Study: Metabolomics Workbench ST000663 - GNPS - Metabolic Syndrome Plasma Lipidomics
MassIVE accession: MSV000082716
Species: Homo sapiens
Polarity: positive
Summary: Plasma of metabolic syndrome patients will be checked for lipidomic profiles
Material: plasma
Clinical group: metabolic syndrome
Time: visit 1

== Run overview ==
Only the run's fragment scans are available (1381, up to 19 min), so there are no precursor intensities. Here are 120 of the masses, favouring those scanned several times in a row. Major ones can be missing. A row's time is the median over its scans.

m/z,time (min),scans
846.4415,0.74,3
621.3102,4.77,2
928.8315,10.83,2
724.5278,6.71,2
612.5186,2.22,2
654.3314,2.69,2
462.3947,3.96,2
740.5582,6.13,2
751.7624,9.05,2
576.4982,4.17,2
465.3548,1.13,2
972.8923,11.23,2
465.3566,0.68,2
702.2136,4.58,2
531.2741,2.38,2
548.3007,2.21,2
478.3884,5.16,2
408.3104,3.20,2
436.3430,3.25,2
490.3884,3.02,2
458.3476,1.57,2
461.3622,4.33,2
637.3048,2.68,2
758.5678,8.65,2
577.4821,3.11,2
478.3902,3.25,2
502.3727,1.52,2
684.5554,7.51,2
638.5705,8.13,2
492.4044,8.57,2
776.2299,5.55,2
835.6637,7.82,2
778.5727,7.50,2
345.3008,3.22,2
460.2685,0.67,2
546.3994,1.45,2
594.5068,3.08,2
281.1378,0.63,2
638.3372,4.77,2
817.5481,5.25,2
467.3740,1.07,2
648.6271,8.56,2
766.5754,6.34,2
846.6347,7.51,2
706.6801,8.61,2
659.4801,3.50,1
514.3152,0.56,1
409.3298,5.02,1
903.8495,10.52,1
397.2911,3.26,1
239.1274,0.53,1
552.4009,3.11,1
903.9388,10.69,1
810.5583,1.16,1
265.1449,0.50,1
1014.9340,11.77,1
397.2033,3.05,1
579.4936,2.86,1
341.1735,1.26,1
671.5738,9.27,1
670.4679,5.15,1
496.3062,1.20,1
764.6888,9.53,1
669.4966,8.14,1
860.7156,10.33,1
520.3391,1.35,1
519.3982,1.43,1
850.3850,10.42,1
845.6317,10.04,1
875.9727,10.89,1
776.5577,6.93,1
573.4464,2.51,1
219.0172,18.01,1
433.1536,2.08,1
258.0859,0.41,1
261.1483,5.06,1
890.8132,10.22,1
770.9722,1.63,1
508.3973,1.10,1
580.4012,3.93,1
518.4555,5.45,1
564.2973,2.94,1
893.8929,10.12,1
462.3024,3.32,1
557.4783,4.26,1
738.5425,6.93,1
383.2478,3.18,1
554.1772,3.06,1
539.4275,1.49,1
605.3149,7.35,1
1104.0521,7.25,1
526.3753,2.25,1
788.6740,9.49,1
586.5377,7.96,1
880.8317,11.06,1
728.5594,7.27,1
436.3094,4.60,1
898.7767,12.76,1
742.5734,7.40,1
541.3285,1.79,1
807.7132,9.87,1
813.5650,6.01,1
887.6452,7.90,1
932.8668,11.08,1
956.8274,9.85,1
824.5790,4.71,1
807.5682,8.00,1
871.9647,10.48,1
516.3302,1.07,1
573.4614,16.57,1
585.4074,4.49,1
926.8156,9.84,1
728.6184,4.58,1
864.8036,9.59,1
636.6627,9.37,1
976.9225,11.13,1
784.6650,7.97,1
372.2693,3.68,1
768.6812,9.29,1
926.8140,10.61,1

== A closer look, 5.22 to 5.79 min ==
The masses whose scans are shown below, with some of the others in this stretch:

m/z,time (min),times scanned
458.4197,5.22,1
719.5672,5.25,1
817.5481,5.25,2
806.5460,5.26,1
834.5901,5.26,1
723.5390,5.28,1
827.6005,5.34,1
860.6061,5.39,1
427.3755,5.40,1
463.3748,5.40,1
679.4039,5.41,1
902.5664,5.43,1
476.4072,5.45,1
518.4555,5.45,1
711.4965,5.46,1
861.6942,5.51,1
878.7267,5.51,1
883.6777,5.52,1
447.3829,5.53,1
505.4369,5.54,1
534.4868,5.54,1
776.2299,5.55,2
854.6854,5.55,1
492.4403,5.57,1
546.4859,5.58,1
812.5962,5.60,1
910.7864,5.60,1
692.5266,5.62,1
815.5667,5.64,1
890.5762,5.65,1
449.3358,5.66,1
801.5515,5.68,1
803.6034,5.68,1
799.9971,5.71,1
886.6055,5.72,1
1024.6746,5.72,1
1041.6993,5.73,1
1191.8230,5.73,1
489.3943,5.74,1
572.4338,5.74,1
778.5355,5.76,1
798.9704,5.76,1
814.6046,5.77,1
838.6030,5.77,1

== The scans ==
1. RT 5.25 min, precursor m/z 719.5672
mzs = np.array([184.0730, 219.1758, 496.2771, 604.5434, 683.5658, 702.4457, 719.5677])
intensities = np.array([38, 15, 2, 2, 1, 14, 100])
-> Likely formula C39H79N2O7P ([M+H]+, ion C39H80N2O7P+). A better scan would help confirm this.
Fragment ions: 719.5677: C39H80N2O7P+ (precursor); 604.5434: C35H75NO4P+ (C4H5NO3 lost); 219.1758: C15H23O+; 184.0730: C5H15NO4P+

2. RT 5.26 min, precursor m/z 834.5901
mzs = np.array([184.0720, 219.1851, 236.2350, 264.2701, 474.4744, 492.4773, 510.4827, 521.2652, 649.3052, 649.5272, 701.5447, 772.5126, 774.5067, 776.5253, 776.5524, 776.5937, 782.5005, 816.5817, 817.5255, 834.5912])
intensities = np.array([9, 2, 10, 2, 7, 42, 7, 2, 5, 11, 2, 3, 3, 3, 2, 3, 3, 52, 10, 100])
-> Tentatively the lipid Hex2Cer 32:1;O2 (C44H83NO13, [M+H]+).
Fragment ions: 834.5912: C44H84NO13+ (precursor); 816.5817: C44H82NO12+ (H2O lost); 776.5937: C42H82NO11+ (C2H2O2 lost); 649.5272: C36H73O9+ (C8H11NO4 lost); 492.4773: C32H62NO2+; 264.2701: C18H34N+

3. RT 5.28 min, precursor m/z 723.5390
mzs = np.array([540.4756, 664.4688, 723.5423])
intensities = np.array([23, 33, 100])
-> Tentatively the lipid SM 34:2;O2 (C39H77N2O6P, [M+Na]+).
Fragment ions: 723.5423: C39H77N2NaO6P+ (precursor); 664.4688: C36H68NNaO6P+ (C3H9N lost)

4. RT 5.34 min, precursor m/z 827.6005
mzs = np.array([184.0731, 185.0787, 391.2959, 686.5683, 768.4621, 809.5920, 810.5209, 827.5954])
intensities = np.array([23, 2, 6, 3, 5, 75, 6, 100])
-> Tentatively the lipid PC 38:4;O (C46H84NO9P, [M+H]+). The selected precursor is its M+1 isotope peak.

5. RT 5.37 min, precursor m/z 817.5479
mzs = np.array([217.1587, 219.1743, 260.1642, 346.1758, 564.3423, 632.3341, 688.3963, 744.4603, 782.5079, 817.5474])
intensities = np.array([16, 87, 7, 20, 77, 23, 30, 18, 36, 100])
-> Likely formula C48H69N3O7 ([M+NH4]+, ion C48H73N4O7+). Class: Benzene and substituted derivatives.
Chance of each structure for C48H69N3O7 [M+NH4]+: CC(C)(C)c1cc(Cn2c(=O)n(Cc3cc(C(C)(C)C)c(O)c(C(C)(C)C)c3)c(=O)n(C(O)c3cc(C(C)(C)C)c(O)c(C(C)(C)C)c3)c2=O)cc(C(C)(C)C)c1O (in silico), p=0.12; CC(C)(C)c1cc(Cn2c(=O)n(Cc3cc(C(C)(C)C)c(O)c(C(C)(C)C)c3)c(=O)n(Cc3cc(C(C)(C)C)c(O)c(C(C)(C)CO)c3)c2=O)cc(C(C)(C)C)c1O (in silico), p=0.04; none of these, p=0.84
Fragment ions: 817.5474: C48H73N4O7+ (precursor); 782.5079: C48H68N3O6+ (H2O + NH3 lost); 744.4603: C44H62N3O7+ (C4H11N lost); 688.3963: C40H54N3O7+ (C8H19N lost); 632.3341: C36H46N3O7+ (C12H27N lost); 564.3423: C33H46N3O5+; 346.1758: C18H24N3O4+; 260.1642: C16H22NO2+; 219.1743: C15H23O+; 217.1587: C15H21O+

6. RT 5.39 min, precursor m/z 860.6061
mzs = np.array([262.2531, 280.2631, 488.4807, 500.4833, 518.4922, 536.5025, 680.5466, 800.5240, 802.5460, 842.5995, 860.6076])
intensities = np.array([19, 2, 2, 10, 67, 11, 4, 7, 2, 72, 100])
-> Tentatively the lipid Hex2Cer 34:2;O2 (C46H85NO13, [M+H]+).
Fragment ions: 860.6076: C46H86NO13+ (precursor); 842.5995: C46H84NO12+ (H2O lost); 800.5240: C43H76O13+•; 680.5466: C40H74NO7+ (C6H12O6 lost); 536.5025: C34H66NO3+; 518.4922: C34H64NO2+; 500.4833: C34H62NO+; 262.2531: C18H32N+

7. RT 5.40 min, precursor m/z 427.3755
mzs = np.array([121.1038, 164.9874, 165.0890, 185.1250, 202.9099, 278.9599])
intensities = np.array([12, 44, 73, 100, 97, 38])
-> The ion is C26H51O4+. A better scan would help confirm this.

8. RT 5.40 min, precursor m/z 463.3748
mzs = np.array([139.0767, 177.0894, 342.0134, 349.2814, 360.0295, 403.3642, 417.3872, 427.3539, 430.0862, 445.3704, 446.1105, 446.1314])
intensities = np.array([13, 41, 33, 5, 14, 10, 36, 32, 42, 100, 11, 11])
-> The ion is C29H51O4+. A better scan would help confirm this.

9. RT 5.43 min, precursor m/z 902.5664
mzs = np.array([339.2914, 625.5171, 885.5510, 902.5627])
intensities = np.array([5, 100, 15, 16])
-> Likely formula C47H81O13P ([M+NH4]+, ion C47H85NO13P+). Class: Glycerophospholipids.
Fragment ions: 885.5510: C47H82O13P+ (NH3 lost); 339.2914: C21H39O3+

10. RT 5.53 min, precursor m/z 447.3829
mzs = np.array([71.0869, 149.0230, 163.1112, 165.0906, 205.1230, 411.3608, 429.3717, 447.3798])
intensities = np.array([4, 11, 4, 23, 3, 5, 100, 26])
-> [M+H]+ of C29H50O3; a weak lead is Tocopherylquinone, CC1=C(C)C(=O)C(CCC(C)(O)CCCC(C)CCCC(C)CCCC(C)C)=C(C)C1=O or something close to it. Class: Prenol lipids.
Fragment ions: 447.3798: C29H51O3+ (precursor); 429.3717: C29H49O2+ (H2O lost); 411.3608: C29H47O+ (2 H2O lost); 165.0906: C10H13O2+

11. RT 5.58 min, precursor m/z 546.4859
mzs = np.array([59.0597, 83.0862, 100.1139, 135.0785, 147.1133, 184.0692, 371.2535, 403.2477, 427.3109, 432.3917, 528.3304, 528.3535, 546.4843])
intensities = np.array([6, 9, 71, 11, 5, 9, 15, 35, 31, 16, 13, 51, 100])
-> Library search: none. No confident formula. By mass alone: 83.0862 C6H11+, 59.0597 C2H7N2+.

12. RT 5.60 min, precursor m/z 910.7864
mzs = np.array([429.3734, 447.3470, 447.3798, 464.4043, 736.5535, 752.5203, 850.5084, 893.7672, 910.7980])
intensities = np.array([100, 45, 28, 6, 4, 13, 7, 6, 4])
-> Comes out with scan 10, and together they fit one molecule, C29H50O3, as [M+H]+ there and [2M+NH4]+ here. [2M+NH4]+ of C29H50O3; a weak lead is Tocopherylquinone, CC1=C(C)C(=O)C(CCC(C)(O)CCCC(C)CCCC(C)CCCC(C)C)=C(C)C1=O or something close to it. Class: Prenol lipids. Another ion of the same compound would help confirm this.
Fragment ions: 447.3470: C28H47O4+; 429.3734: C29H49O2+

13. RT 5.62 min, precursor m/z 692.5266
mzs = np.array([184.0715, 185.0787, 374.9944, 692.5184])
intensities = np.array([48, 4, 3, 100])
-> Tentative composition C37H75NO8P+. A better scan would help confirm this.

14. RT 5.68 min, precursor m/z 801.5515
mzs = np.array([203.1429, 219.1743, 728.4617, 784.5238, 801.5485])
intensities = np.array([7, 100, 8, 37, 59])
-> Tentatively Irganox 3114, CC(C)(C)c1cc(Cn2c(=O)n(Cc3cc(C(C)(C)C)c(O)c(C(C)(C)C)c3)c(=O)n(Cc3cc(C(C)(C)C)c(O)c(C(C)(C)C)c3)c2=O)cc(C(C)(C)C)c1O (C48H69N3O6, [M+NH4]+). Class: Benzene and substituted derivatives.
Chance of each structure for C48H69N3O6 [M+NH4]+: Irganox 3114, CC(C)(C)c1cc(Cn2c(=O)n(Cc3cc(C(C)(C)C)c(O)c(C(C)(C)C)c3)c(=O)n(Cc3cc(C(C)(C)C)c(O)c(C(C)(C)C)c3)c2=O)cc(C(C)(C)C)c1O, p=0.66; none of these, p=0.34
Fragment ions: 801.5485: C48H73N4O6+ (precursor); 784.5238: C48H70N3O6+ (NH3 lost); 728.4617: C44H62N3O6+ (C4H11N lost); 219.1743: C15H23O+; 203.1429: C14H19O+

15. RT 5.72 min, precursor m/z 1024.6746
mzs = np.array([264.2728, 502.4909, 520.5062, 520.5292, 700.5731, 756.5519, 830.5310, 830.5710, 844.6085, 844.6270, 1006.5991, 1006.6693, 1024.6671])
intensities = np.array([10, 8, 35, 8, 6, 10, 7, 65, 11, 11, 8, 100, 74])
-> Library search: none. No confident formula. Losses from the precursor: H2O to 1006.6693, C6H12O6 to 844.6085.

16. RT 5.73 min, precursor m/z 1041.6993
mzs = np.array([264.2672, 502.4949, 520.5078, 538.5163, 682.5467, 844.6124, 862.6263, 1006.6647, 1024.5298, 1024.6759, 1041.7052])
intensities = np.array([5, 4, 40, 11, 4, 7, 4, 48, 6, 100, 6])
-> Likely formula C52H97NO18 ([M+NH4]+, ion C52H101N2O18+). Class: Sphingolipids.
Fragment ions: 1041.7052: C52H101N2O18+ (precursor); 1024.6759: C52H98NO18+ (NH3 lost); 1006.6647: C52H96NO17+ (H2O + NH3 lost); 844.6124: C46H86NO12+ (C6H15NO6 lost); 682.5467: C36H76NO10+; 264.2672: C18H34N+

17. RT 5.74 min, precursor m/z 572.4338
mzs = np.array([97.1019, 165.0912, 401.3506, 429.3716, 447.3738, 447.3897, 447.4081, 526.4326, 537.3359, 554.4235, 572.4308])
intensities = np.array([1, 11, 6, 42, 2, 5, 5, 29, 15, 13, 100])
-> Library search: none. No confident formula. Losses from the precursor: H2O to 554.4235, CH2O2 to 526.4326.

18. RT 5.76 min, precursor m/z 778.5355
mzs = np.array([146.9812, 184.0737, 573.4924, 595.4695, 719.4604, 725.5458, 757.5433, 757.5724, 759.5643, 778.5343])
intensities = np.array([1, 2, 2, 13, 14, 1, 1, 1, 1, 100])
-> Tentative composition C42H78NNaO8P+.
Fragment ions: 778.5343: C42H78NNaO8P+ (precursor); 719.4604: C39H69NaO8P+ (C3H9N lost); 146.9812: C2H5NaO4P+

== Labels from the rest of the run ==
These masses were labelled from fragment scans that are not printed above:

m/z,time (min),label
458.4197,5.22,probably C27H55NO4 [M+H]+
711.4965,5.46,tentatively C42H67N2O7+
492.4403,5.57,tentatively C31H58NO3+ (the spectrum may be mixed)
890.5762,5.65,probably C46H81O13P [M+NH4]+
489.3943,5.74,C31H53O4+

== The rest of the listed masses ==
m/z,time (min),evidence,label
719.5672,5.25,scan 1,probably C39H79N2O7P [M+H]+
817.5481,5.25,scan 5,probably C48H69N3O7 [M+NH4]+
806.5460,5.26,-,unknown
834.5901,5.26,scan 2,"tentatively Hex2Cer 32:1;O2, C44H83NO13 [M+H]+"
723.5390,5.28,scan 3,"tentatively SM 34:2;O2, C39H77N2O6P [M+Na]+"
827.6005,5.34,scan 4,perhaps an isotope peak of C46H85NO9P+
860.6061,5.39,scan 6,"tentatively Hex2Cer 34:2;O2, C46H85NO13 [M+H]+"
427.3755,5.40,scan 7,probably C26H51O4+
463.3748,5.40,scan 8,probably C29H51O4+
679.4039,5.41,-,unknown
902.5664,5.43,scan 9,probably C47H81O13P [M+NH4]+
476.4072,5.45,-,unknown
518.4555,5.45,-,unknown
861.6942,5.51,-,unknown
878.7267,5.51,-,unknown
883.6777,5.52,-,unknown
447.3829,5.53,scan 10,"tentatively Tocopherylquinone or an isomer, C29H50O3 [M+H]+"
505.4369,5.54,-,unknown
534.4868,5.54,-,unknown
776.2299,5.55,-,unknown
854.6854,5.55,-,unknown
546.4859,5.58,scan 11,unknown
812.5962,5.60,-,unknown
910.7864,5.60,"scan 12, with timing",probably [2M+NH4]+ of the molecule that gives 447.3829 (tentatively Tocopherylquinone or an isomer)
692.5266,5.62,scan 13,tentatively C37H75NO8P+
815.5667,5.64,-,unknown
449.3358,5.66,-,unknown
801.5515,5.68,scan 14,"tentatively Irganox 3114, C48H69N3O6 [M+NH4]+, usually a lab contaminant"
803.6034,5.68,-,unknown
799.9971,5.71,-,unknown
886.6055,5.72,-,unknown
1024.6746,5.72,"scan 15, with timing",probably [M+H]+ of the molecule that gives 1041.6993 (C52H97NO18)
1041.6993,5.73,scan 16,probably C52H97NO18 [M+NH4]+
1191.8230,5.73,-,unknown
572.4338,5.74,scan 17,unknown
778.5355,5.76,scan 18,tentatively C42H78NNaO8P+
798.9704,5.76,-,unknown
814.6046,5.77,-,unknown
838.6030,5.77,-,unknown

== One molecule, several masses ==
- At 5.53 min, 2 masses probably come from one molecule, tentatively Tocopherylquinone or an isomer (C29H50O3): 447.3829 [M+H]+ and 910.7864 [2M+NH4]+.
- At 5.73 min, 2 masses probably come from one molecule, C52H97NO18: 1041.6993 [M+NH4]+ and 1024.6746 [M+H]+.